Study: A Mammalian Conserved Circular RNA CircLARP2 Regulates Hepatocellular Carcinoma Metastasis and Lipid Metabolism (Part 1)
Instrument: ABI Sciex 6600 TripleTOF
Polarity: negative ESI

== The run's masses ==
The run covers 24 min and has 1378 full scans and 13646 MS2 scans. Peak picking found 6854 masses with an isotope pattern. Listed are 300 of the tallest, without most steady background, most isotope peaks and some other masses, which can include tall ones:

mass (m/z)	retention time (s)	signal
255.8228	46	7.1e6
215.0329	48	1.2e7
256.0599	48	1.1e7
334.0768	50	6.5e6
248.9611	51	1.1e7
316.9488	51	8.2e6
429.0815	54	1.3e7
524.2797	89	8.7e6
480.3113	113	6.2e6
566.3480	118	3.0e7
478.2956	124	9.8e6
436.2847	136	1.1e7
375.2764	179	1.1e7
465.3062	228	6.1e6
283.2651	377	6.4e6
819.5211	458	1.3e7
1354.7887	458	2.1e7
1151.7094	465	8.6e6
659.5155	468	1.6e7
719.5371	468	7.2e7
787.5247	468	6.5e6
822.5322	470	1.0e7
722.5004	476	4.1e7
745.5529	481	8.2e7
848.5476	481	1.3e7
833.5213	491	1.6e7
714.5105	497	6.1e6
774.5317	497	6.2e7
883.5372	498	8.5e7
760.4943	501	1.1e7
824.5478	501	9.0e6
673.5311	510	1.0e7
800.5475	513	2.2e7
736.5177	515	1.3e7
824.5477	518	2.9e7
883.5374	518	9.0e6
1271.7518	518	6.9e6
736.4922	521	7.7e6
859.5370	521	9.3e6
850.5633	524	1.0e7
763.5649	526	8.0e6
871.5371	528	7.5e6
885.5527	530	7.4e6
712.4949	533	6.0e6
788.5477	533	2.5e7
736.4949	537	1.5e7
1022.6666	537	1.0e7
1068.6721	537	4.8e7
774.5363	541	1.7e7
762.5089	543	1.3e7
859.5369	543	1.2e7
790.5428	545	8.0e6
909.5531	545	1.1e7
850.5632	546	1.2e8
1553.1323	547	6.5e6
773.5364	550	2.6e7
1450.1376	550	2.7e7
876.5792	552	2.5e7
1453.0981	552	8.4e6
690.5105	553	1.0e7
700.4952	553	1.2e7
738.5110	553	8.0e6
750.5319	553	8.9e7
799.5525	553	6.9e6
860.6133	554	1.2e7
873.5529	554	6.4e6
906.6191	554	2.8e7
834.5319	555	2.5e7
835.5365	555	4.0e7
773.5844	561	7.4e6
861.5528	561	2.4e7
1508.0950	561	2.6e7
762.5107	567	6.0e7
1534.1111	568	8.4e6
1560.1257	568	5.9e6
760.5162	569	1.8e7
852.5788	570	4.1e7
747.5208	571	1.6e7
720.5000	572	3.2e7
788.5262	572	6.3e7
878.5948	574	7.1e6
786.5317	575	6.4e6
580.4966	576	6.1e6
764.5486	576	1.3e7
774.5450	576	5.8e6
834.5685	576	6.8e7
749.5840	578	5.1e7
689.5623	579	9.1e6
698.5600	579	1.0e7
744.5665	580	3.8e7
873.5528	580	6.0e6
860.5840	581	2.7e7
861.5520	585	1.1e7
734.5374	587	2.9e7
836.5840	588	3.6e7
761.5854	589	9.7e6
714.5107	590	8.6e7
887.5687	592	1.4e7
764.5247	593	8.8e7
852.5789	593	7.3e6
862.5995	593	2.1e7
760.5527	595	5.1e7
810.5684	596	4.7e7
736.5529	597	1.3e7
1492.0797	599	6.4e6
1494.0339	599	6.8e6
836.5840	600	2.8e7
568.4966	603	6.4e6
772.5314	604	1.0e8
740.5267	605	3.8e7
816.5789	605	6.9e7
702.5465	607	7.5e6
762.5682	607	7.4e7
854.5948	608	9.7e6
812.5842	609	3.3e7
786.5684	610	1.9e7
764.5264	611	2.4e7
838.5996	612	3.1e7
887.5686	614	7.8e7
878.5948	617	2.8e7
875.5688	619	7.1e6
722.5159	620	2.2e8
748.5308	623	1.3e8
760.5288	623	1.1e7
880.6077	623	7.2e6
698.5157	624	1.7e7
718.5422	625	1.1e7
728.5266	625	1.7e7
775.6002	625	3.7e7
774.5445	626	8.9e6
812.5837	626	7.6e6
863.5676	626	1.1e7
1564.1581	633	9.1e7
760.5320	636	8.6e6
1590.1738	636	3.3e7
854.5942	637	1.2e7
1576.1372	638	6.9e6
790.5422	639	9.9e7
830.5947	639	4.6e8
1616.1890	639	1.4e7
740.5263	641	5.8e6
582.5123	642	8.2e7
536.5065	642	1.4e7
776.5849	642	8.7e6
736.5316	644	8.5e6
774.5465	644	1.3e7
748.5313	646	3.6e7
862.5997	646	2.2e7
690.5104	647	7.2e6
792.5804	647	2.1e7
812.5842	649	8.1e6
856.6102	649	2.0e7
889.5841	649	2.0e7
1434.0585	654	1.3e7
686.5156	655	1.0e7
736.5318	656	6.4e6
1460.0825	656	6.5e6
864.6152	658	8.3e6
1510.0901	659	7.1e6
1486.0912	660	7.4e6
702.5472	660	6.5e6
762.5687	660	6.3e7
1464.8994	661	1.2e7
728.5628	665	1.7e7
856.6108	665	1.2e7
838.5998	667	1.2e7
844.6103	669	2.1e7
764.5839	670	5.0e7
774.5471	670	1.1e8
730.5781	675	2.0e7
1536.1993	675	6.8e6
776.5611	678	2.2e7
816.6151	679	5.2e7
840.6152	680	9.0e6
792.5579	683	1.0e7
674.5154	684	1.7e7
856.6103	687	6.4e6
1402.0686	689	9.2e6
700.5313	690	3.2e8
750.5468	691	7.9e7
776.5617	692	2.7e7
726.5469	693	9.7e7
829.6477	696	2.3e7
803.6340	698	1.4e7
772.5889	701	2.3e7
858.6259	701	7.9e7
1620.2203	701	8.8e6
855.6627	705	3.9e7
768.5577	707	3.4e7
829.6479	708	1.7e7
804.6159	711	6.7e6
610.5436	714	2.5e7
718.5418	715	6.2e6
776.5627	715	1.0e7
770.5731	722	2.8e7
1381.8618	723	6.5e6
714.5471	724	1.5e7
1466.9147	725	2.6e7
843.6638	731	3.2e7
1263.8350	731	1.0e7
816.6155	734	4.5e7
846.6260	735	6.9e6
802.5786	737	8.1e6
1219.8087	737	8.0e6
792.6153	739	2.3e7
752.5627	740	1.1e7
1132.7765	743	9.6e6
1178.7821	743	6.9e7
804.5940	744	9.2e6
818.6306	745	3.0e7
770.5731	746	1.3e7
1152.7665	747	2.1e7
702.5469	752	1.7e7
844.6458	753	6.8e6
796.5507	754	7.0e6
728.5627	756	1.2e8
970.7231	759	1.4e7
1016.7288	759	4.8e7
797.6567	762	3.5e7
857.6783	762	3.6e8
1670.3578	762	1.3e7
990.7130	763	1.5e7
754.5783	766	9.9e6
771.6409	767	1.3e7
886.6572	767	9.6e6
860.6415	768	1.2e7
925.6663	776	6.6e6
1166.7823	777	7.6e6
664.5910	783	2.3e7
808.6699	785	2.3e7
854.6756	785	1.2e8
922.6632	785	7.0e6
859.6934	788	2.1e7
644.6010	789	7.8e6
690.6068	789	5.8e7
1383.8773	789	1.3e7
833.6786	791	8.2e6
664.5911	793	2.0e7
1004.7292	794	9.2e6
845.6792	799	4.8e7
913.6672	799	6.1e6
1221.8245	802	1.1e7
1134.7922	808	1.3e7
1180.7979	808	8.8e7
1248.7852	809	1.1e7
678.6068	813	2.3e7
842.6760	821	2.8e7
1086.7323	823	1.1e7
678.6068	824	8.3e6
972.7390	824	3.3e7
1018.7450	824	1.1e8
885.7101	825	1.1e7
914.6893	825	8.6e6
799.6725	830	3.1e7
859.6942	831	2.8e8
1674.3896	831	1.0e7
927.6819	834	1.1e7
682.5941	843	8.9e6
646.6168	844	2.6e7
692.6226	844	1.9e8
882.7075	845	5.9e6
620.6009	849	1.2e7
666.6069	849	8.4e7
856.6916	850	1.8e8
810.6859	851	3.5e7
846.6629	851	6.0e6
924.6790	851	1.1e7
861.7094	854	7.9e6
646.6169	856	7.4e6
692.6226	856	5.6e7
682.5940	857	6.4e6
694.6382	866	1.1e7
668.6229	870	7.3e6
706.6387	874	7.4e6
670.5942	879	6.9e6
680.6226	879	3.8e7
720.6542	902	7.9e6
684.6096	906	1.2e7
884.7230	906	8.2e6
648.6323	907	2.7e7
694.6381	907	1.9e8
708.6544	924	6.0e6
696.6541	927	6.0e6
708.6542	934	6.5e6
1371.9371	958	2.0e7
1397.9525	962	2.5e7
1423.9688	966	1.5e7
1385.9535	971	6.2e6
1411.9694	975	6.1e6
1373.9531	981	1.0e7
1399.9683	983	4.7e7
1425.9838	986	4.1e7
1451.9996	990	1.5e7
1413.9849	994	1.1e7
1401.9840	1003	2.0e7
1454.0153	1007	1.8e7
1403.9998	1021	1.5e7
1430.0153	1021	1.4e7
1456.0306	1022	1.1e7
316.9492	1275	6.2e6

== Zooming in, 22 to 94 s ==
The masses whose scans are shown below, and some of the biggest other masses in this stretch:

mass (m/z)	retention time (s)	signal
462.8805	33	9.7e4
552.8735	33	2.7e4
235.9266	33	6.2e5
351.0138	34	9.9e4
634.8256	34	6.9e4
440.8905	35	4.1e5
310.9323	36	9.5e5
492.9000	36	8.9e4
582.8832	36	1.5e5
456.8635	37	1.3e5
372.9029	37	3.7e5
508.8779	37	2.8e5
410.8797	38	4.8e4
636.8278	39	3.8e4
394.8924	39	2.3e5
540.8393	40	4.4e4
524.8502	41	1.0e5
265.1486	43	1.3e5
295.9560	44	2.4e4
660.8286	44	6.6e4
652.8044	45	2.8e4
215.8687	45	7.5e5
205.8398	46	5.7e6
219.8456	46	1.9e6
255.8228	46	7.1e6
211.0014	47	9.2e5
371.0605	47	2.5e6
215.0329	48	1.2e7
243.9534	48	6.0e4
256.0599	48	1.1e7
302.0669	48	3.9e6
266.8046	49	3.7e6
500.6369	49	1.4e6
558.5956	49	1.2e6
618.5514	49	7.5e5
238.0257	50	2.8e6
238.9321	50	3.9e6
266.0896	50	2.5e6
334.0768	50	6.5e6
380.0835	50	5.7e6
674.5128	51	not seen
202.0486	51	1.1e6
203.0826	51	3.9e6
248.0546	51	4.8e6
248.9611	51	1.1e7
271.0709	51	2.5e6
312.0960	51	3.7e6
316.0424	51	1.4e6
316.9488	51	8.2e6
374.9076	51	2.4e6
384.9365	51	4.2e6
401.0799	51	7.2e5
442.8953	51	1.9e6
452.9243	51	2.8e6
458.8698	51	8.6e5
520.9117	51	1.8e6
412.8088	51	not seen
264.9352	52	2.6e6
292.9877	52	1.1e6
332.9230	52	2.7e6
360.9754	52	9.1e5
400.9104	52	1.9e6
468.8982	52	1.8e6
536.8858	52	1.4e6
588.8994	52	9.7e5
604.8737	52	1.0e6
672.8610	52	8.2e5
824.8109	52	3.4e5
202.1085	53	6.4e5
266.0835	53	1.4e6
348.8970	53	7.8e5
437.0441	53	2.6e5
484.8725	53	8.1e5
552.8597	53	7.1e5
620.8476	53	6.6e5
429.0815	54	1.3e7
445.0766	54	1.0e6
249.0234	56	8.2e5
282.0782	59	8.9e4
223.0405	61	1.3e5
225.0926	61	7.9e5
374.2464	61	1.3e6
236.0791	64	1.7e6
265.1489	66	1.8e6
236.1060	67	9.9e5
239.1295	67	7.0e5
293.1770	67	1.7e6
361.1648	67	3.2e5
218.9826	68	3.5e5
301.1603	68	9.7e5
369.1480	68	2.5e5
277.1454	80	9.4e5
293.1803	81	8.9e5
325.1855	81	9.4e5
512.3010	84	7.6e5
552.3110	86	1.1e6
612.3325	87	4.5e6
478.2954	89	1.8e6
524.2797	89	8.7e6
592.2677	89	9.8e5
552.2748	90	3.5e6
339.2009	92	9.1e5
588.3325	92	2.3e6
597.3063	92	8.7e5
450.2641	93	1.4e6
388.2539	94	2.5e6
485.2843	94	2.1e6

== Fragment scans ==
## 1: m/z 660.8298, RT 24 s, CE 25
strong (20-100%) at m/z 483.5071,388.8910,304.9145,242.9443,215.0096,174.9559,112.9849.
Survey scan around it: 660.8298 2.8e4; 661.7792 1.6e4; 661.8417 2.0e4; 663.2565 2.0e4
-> Likely inorganic or metal-containing ion. Confidence 0.80.

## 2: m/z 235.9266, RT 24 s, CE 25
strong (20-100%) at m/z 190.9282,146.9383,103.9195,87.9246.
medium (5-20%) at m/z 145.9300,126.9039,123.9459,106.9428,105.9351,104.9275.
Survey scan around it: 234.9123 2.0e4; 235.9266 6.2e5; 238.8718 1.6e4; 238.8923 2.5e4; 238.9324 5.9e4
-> Likely inorganic or metal-containing ion. Confidence 0.80.

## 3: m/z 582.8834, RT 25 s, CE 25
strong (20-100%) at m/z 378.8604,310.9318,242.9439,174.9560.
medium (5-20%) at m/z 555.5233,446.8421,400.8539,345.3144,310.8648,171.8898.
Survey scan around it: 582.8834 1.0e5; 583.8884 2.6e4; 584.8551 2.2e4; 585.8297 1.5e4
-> Likely inorganic or metal-containing ion. Confidence 0.80.

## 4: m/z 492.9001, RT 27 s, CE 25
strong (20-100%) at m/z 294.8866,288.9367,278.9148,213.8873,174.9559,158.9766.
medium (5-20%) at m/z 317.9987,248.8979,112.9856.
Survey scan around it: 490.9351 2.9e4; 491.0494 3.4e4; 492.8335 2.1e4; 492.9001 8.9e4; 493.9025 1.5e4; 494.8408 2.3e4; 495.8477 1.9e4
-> Likely inorganic or metal-containing ion. Confidence 0.80.

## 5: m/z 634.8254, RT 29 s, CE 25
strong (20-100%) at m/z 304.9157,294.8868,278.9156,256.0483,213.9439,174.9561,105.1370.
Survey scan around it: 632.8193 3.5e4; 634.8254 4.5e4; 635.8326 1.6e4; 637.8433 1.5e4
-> Likely inorganic or metal-containing ion. Confidence 0.65.

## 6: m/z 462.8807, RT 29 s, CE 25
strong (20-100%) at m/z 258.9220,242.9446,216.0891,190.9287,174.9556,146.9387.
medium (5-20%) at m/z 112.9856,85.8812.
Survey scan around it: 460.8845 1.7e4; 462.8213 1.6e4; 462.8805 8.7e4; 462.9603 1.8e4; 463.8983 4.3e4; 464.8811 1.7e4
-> Likely inorganic or metal-containing ion. Confidence 0.80.

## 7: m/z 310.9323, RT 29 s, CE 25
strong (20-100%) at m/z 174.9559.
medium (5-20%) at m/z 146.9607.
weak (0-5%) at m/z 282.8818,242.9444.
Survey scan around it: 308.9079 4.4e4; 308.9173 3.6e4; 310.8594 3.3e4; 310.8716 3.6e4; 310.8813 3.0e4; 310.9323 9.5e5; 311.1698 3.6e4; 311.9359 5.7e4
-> Likely inorganic or metal-containing ion. Confidence 0.80.

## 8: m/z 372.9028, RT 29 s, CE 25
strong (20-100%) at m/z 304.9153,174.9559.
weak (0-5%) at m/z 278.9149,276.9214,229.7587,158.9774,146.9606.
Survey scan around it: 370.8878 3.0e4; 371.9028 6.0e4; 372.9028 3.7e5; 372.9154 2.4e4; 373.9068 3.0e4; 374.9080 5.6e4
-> Likely inorganic or metal-containing ion. Confidence 0.80.

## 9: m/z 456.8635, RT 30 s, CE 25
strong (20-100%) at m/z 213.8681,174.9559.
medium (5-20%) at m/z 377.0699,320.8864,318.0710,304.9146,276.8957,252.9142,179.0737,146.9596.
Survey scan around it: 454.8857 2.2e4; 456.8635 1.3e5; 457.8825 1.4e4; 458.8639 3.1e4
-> Likely inorganic or metal-containing ion. Confidence 0.80.

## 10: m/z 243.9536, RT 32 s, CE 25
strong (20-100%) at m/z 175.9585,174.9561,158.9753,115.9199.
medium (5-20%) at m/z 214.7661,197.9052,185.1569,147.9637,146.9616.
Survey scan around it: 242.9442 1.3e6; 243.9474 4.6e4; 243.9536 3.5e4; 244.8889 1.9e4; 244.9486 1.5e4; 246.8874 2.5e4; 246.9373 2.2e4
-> Likely inorganic or metal-containing ion. Confidence 0.65. The spectrum may be mixed.

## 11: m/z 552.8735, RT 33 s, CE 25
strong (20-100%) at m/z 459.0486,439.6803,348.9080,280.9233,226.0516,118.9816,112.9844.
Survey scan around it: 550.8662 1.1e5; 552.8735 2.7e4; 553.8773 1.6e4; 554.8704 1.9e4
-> Likely inorganic or metal-containing ion. Confidence 0.65.

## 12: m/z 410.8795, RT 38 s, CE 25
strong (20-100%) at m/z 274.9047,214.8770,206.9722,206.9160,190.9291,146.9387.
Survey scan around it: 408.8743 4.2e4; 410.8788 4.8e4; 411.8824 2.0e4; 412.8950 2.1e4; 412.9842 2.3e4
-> Likely inorganic or metal-containing ion. Confidence 0.80.

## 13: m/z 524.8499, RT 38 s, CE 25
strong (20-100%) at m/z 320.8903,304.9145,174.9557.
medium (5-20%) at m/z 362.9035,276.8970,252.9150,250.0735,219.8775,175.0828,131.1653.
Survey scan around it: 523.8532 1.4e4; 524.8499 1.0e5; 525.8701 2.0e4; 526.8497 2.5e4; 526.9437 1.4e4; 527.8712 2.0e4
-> Likely inorganic or metal-containing ion. Confidence 0.80.

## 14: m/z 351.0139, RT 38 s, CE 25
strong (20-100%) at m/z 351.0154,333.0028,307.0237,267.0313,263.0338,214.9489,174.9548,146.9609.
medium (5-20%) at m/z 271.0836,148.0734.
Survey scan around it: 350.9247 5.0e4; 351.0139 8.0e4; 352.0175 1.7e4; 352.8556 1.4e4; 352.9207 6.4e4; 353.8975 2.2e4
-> C16H8NaO8-; most likely C16H10O8 as [M+Na-2H]-. No structure assigned. Another ion of the same compound would help confirm this. Confidence 0.89.
Peak assignments:
m/z 351.0154 C16H8NaO8- precursor
m/z 307.0237 C15H8NaO6-
m/z 263.0338 C14H8NaO4-

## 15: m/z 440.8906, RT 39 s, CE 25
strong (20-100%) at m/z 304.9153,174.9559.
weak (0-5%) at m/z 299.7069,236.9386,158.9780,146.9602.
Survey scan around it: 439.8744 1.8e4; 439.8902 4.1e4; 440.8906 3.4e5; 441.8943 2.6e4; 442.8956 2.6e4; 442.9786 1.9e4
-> Likely inorganic or metal-containing ion. A better scan would help confirm this. Confidence 0.78.

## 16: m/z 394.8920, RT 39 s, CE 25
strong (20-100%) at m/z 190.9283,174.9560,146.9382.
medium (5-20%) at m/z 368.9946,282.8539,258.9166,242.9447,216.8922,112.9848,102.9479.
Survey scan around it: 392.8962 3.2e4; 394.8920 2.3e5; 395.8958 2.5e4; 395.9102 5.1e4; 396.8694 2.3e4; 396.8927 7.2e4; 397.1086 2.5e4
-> Likely inorganic or metal-containing ion. Confidence 0.80.

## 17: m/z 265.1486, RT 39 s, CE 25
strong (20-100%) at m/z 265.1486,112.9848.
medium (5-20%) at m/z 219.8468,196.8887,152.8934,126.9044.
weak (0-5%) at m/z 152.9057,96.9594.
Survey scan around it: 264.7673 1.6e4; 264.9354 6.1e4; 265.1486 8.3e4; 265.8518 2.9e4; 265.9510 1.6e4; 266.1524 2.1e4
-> Likely inorganic or metal-containing ion. Confidence 0.80.

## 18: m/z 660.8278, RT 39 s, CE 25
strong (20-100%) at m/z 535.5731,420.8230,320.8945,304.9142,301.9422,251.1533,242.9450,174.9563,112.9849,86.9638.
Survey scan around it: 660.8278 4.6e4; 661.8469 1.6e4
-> Likely inorganic or metal-containing ion. Confidence 0.80.

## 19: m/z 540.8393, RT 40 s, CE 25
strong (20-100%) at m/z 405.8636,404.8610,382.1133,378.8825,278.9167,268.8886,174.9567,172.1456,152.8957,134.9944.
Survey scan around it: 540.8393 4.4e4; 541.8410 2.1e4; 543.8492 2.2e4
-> Likely inorganic or metal-containing ion. Confidence 0.80.

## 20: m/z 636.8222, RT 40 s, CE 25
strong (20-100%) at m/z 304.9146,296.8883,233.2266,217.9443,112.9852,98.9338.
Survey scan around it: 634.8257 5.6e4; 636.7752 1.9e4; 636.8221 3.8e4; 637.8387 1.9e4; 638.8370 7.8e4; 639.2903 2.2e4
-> Likely inorganic or metal-containing ion. Confidence 0.65.

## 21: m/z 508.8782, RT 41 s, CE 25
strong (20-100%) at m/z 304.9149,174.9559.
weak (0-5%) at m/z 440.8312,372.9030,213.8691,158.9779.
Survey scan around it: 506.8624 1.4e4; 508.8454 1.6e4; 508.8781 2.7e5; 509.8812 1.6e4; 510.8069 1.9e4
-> Likely inorganic or metal-containing ion. Confidence 0.80.

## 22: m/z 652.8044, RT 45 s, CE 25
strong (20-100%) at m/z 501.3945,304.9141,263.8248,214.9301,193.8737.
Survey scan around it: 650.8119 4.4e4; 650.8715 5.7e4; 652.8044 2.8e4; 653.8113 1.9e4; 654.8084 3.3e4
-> Likely inorganic or metal-containing ion. Confidence 0.65.

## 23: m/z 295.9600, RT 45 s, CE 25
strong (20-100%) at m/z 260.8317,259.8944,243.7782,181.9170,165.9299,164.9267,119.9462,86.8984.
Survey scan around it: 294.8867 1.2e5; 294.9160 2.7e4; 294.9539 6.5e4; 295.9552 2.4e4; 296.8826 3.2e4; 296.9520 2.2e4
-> Likely inorganic or metal-containing ion. Confidence 0.65.

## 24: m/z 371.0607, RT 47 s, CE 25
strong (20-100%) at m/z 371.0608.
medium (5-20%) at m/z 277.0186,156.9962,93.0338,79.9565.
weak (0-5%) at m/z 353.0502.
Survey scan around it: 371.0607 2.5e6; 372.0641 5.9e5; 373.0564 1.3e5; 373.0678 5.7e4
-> Ion formula C19H15O6S-; adduct and structure open. Confidence 0.99.
Peak assignments:
m/z 371.0608 C19H15O6S- precursor
m/z 353.0502 C19H13O5S-
m/z 277.0186 C13H9O5S-
m/z 156.9962 C6H5O3S-

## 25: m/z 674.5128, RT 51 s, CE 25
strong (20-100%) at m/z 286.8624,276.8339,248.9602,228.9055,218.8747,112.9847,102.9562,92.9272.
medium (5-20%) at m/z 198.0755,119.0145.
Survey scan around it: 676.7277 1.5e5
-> Likely inorganic or metal-containing ion. Confidence 0.65.

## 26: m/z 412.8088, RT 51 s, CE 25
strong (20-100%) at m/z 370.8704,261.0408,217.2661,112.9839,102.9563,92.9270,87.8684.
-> Likely inorganic or metal-containing ion. Confidence 0.65.

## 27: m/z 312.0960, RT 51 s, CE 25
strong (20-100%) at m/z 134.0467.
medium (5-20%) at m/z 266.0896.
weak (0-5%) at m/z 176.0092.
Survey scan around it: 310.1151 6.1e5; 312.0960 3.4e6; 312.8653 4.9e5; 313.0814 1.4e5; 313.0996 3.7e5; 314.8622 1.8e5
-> Ion formula C11H14N5O6-; adduct and structure open. Confidence 1.00.
Peak assignments:
m/z 266.0896 C10H12N5O4-

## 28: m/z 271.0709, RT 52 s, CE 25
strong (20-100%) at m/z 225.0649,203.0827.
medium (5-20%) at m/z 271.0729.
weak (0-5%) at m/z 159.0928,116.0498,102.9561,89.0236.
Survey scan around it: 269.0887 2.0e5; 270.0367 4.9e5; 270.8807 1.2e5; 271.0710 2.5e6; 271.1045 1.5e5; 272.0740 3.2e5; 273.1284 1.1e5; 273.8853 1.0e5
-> Ion formula C12H12N2NaO4-; adduct and structure open. Another ion of the same compound would help confirm this. Confidence 0.94.
Peak assignments:
m/z 271.0729 C12H12N2NaO4- precursor
m/z 225.0649 C11H10N2NaO2-
m/z 203.0827 C11H11N2O2-

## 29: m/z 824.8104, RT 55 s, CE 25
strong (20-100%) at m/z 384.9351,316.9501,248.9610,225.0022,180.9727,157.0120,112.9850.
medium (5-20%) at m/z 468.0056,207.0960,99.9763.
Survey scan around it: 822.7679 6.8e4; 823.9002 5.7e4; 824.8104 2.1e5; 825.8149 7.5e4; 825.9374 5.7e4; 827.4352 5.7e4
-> Probably not a sample metabolite as such: salt cluster ion, C12H12O24Na9K2-. Confidence 0.88.

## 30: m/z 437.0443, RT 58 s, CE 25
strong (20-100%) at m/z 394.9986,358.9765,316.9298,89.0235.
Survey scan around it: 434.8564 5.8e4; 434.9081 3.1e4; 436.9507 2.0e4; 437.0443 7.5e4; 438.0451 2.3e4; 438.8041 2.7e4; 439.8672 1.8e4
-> Likely inorganic or metal-containing ion. Confidence 0.65.

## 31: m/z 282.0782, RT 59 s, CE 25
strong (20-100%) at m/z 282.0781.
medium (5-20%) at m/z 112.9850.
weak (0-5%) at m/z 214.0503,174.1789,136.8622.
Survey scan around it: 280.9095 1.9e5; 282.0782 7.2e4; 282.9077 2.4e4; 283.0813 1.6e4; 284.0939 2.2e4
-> Tentative composition C16H12NO4-.

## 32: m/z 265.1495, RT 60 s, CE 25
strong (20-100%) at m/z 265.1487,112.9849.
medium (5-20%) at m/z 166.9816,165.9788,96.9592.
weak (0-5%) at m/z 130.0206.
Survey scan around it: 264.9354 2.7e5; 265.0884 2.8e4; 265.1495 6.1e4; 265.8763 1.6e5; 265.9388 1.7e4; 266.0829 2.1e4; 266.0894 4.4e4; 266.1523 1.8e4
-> Tentative composition C12H25O4S-. A better scan would help confirm this. Much of the strong signal is not assigned to this ion. The spectrum may be mixed.

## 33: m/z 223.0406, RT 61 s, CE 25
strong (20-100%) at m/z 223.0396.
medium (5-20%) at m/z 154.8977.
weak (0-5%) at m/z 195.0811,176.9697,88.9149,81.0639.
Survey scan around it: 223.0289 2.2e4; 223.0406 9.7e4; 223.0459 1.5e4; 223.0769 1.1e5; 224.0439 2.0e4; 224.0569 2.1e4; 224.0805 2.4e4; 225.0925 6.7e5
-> Likely inorganic or metal-containing ion. Confidence 0.65. The spectrum may be mixed.

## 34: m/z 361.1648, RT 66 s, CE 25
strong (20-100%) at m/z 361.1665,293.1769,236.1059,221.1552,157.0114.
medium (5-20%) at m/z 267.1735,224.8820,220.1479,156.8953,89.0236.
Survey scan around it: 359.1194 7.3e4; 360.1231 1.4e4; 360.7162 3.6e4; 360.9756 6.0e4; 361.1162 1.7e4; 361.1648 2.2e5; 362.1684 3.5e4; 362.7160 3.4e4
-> C18H26NaO6-; most likely C17H26O4 as [M-H+HCOONa]-. No structure assigned. Another ion of the same compound would help confirm this. Confidence 0.92.
Peak assignments:
m/z 361.1665 C18H26NaO6- precursor
m/z 293.1769 C17H25O4-
m/z 236.1059 C13H16O4-•
m/z 221.1552 C14H21O2-
m/z 157.0114 C4H6NaO5-

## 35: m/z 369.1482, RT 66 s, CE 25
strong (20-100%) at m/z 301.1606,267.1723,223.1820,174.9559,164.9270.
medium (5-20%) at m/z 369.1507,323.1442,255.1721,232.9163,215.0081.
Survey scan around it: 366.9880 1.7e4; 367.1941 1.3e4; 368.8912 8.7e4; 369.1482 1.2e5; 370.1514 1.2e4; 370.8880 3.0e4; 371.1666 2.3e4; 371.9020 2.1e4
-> Ion formula C15H26N2NaO5S-; adduct and structure open. Another ion of the same compound would help confirm this. Confidence 0.90.
Peak assignments:
m/z 369.1507 C15H26N2NaO5S- precursor
m/z 301.1606 C14H25N2O3S-
m/z 267.1723 C14H23N2O3-
m/z 255.1721 C13H23N2O3-
m/z 223.1820 C13H23N2O-

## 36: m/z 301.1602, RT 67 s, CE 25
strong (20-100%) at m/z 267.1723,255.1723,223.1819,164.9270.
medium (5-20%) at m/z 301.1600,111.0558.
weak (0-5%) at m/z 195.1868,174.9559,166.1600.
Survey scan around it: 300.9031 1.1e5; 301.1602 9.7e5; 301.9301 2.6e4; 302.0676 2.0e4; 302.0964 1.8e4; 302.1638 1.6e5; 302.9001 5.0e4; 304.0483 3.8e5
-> Ion formula C14H25N2O3S-; adduct and structure open. Confidence 0.97.
Peak assignments:
m/z 301.1600 C14H25N2O3S- precursor
m/z 267.1723 C14H23N2O3-
m/z 255.1723 C13H23N2O3-
m/z 223.1819 C13H23N2O-
m/z 111.0558 C5H7N2O-

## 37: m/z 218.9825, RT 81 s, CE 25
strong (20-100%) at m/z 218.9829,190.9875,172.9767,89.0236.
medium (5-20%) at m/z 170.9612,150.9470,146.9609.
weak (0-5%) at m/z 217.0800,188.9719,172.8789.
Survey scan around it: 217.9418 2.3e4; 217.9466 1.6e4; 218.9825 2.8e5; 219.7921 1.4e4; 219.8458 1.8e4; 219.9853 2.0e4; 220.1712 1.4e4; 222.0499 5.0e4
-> Likely inorganic or metal-containing ion. Confidence 0.80.

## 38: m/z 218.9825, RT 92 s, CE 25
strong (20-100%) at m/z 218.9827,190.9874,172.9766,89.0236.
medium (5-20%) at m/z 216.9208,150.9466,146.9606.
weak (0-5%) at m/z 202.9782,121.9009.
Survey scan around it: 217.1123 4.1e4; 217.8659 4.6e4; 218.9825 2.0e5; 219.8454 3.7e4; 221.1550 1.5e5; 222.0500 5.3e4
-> Likely inorganic or metal-containing ion. Confidence 0.80.

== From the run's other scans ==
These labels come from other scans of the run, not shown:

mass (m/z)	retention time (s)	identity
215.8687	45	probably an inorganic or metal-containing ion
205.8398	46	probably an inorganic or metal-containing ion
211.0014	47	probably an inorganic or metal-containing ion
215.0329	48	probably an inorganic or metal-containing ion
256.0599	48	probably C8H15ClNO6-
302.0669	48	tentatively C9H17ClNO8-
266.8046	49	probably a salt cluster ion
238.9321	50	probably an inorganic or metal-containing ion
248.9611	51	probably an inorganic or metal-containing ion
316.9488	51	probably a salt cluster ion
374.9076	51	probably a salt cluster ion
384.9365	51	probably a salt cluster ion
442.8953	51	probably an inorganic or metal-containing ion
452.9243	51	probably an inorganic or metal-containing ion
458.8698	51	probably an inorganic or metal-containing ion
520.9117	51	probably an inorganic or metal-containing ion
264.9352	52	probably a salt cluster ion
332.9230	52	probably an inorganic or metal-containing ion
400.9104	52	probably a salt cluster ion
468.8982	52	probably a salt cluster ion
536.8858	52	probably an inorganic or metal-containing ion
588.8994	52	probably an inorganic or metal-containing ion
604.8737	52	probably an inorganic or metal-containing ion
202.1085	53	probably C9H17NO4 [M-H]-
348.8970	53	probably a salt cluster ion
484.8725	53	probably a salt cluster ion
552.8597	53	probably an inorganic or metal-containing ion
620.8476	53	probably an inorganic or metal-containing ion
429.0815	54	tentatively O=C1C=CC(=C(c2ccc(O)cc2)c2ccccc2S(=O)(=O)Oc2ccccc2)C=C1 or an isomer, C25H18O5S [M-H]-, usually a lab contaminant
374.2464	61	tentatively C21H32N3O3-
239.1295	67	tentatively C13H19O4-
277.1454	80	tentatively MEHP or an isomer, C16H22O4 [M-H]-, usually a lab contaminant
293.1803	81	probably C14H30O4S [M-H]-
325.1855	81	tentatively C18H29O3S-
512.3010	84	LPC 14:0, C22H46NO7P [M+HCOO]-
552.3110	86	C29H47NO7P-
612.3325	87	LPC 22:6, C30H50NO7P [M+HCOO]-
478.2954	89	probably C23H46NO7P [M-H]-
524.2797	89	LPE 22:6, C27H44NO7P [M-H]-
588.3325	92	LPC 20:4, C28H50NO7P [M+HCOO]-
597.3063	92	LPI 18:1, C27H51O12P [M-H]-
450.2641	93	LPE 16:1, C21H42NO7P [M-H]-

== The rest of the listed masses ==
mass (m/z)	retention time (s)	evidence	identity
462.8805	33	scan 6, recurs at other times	probably an inorganic or metal-containing ion (perhaps background, or a peak's tail)
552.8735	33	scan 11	probably an inorganic or metal-containing ion
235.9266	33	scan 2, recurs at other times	probably an inorganic or metal-containing ion (perhaps background, or a peak's tail)
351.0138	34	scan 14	probably C16H10O8 [M+Na-2H]-
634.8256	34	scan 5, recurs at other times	probably an inorganic or metal-containing ion (perhaps background, or a peak's tail)
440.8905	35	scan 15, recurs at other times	probably an inorganic or metal-containing ion (perhaps background, or a peak's tail)
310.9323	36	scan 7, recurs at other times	probably an inorganic or metal-containing ion (perhaps background, or a peak's tail)
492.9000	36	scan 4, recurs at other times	probably an inorganic or metal-containing ion (perhaps background, or a peak's tail)
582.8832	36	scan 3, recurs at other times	probably an inorganic or metal-containing ion (perhaps background, or a peak's tail)
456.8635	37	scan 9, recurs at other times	probably an inorganic or metal-containing ion (perhaps background, or a peak's tail)
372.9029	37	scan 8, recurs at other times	probably an inorganic or metal-containing ion (perhaps background, or a peak's tail)
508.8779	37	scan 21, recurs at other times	probably an inorganic or metal-containing ion (perhaps background, or a peak's tail)
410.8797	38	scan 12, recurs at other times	probably an inorganic or metal-containing ion (perhaps background, or a peak's tail)
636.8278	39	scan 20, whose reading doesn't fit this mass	unknown
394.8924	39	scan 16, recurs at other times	probably an inorganic or metal-containing ion (perhaps background, or a peak's tail)
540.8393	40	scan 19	probably an inorganic or metal-containing ion
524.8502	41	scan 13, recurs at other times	probably an inorganic or metal-containing ion (perhaps background, or a peak's tail)
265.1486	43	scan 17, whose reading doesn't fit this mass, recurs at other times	unknown (perhaps background, or a peak's tail)
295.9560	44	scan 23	probably an inorganic or metal-containing ion
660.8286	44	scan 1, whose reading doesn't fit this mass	unknown
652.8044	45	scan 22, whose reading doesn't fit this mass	unknown
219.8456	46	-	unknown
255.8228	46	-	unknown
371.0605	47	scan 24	C19H15O6S-
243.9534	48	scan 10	probably an inorganic or metal-containing ion
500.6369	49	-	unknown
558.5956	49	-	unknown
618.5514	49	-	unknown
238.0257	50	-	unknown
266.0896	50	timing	probably [M-H]- of the molecule that gives 312.0960 (C10H13N5O4)
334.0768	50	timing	probably [M-H+HCOONa]- of the molecule that gives 312.0960 (C10H13N5O4)
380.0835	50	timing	probably [M+HCOO+HCOONa]- of the molecule that gives 312.0960 (C10H13N5O4)
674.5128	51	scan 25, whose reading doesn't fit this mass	unknown
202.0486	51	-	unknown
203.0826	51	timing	probably an in-source fragment of the molecule that gives 271.0709 (C12H12N2NaO4-)
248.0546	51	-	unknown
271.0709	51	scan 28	probably C12H12N2NaO4-
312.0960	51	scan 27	C11H14N5O6-, which with 266.0896, 334.0768 and 380.0835 fits [M+HCOO]- of C10H13N5O4
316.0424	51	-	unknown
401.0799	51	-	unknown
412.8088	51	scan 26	probably an inorganic or metal-containing ion (not in the survey scan, so doubtful)
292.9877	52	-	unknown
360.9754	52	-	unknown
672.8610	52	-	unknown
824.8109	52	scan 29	probably a salt cluster ion
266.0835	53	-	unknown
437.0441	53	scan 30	probably an inorganic or metal-containing ion
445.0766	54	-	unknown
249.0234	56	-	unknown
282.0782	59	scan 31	tentatively C16H12NO4-
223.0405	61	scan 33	probably an inorganic or metal-containing ion
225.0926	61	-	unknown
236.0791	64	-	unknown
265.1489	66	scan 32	tentatively C12H25O4S- (the spectrum may be mixed)
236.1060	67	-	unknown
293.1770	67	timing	probably [M-H]- of the molecule that gives 361.1648 (C17H26O4)
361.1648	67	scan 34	probably C17H26O4 [M-H+HCOONa]-
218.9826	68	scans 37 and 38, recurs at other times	probably an inorganic or metal-containing ion (perhaps background, or a peak's tail)
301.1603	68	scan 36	C14H25N2O3S-
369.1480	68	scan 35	probably C15H26N2NaO5S-
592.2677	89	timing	probably [M-H+HCOONa]- of the molecule that gives 524.2797 (LPE 22:6)
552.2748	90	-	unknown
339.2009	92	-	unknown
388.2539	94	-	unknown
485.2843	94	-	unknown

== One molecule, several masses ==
- At 51 s, 4 masses probably come from one molecule, C10H13N5O4: 312.0960 [M+HCOO]-, 266.0896 [M-H]-, 334.0768 [M-H+HCOONa]- and 380.0835 [M+HCOO+HCOONa]-.
- At 67 s, 2 masses probably come from one molecule, C17H26O4: 361.1648 [M-H+HCOONa]- and 293.1770 [M-H]-.
- At 89 s, 2 masses probably come from one molecule, LPE 22:6 (C27H44NO7P): 524.2797 [M-H]- and 592.2677 [M-H+HCOONa]-.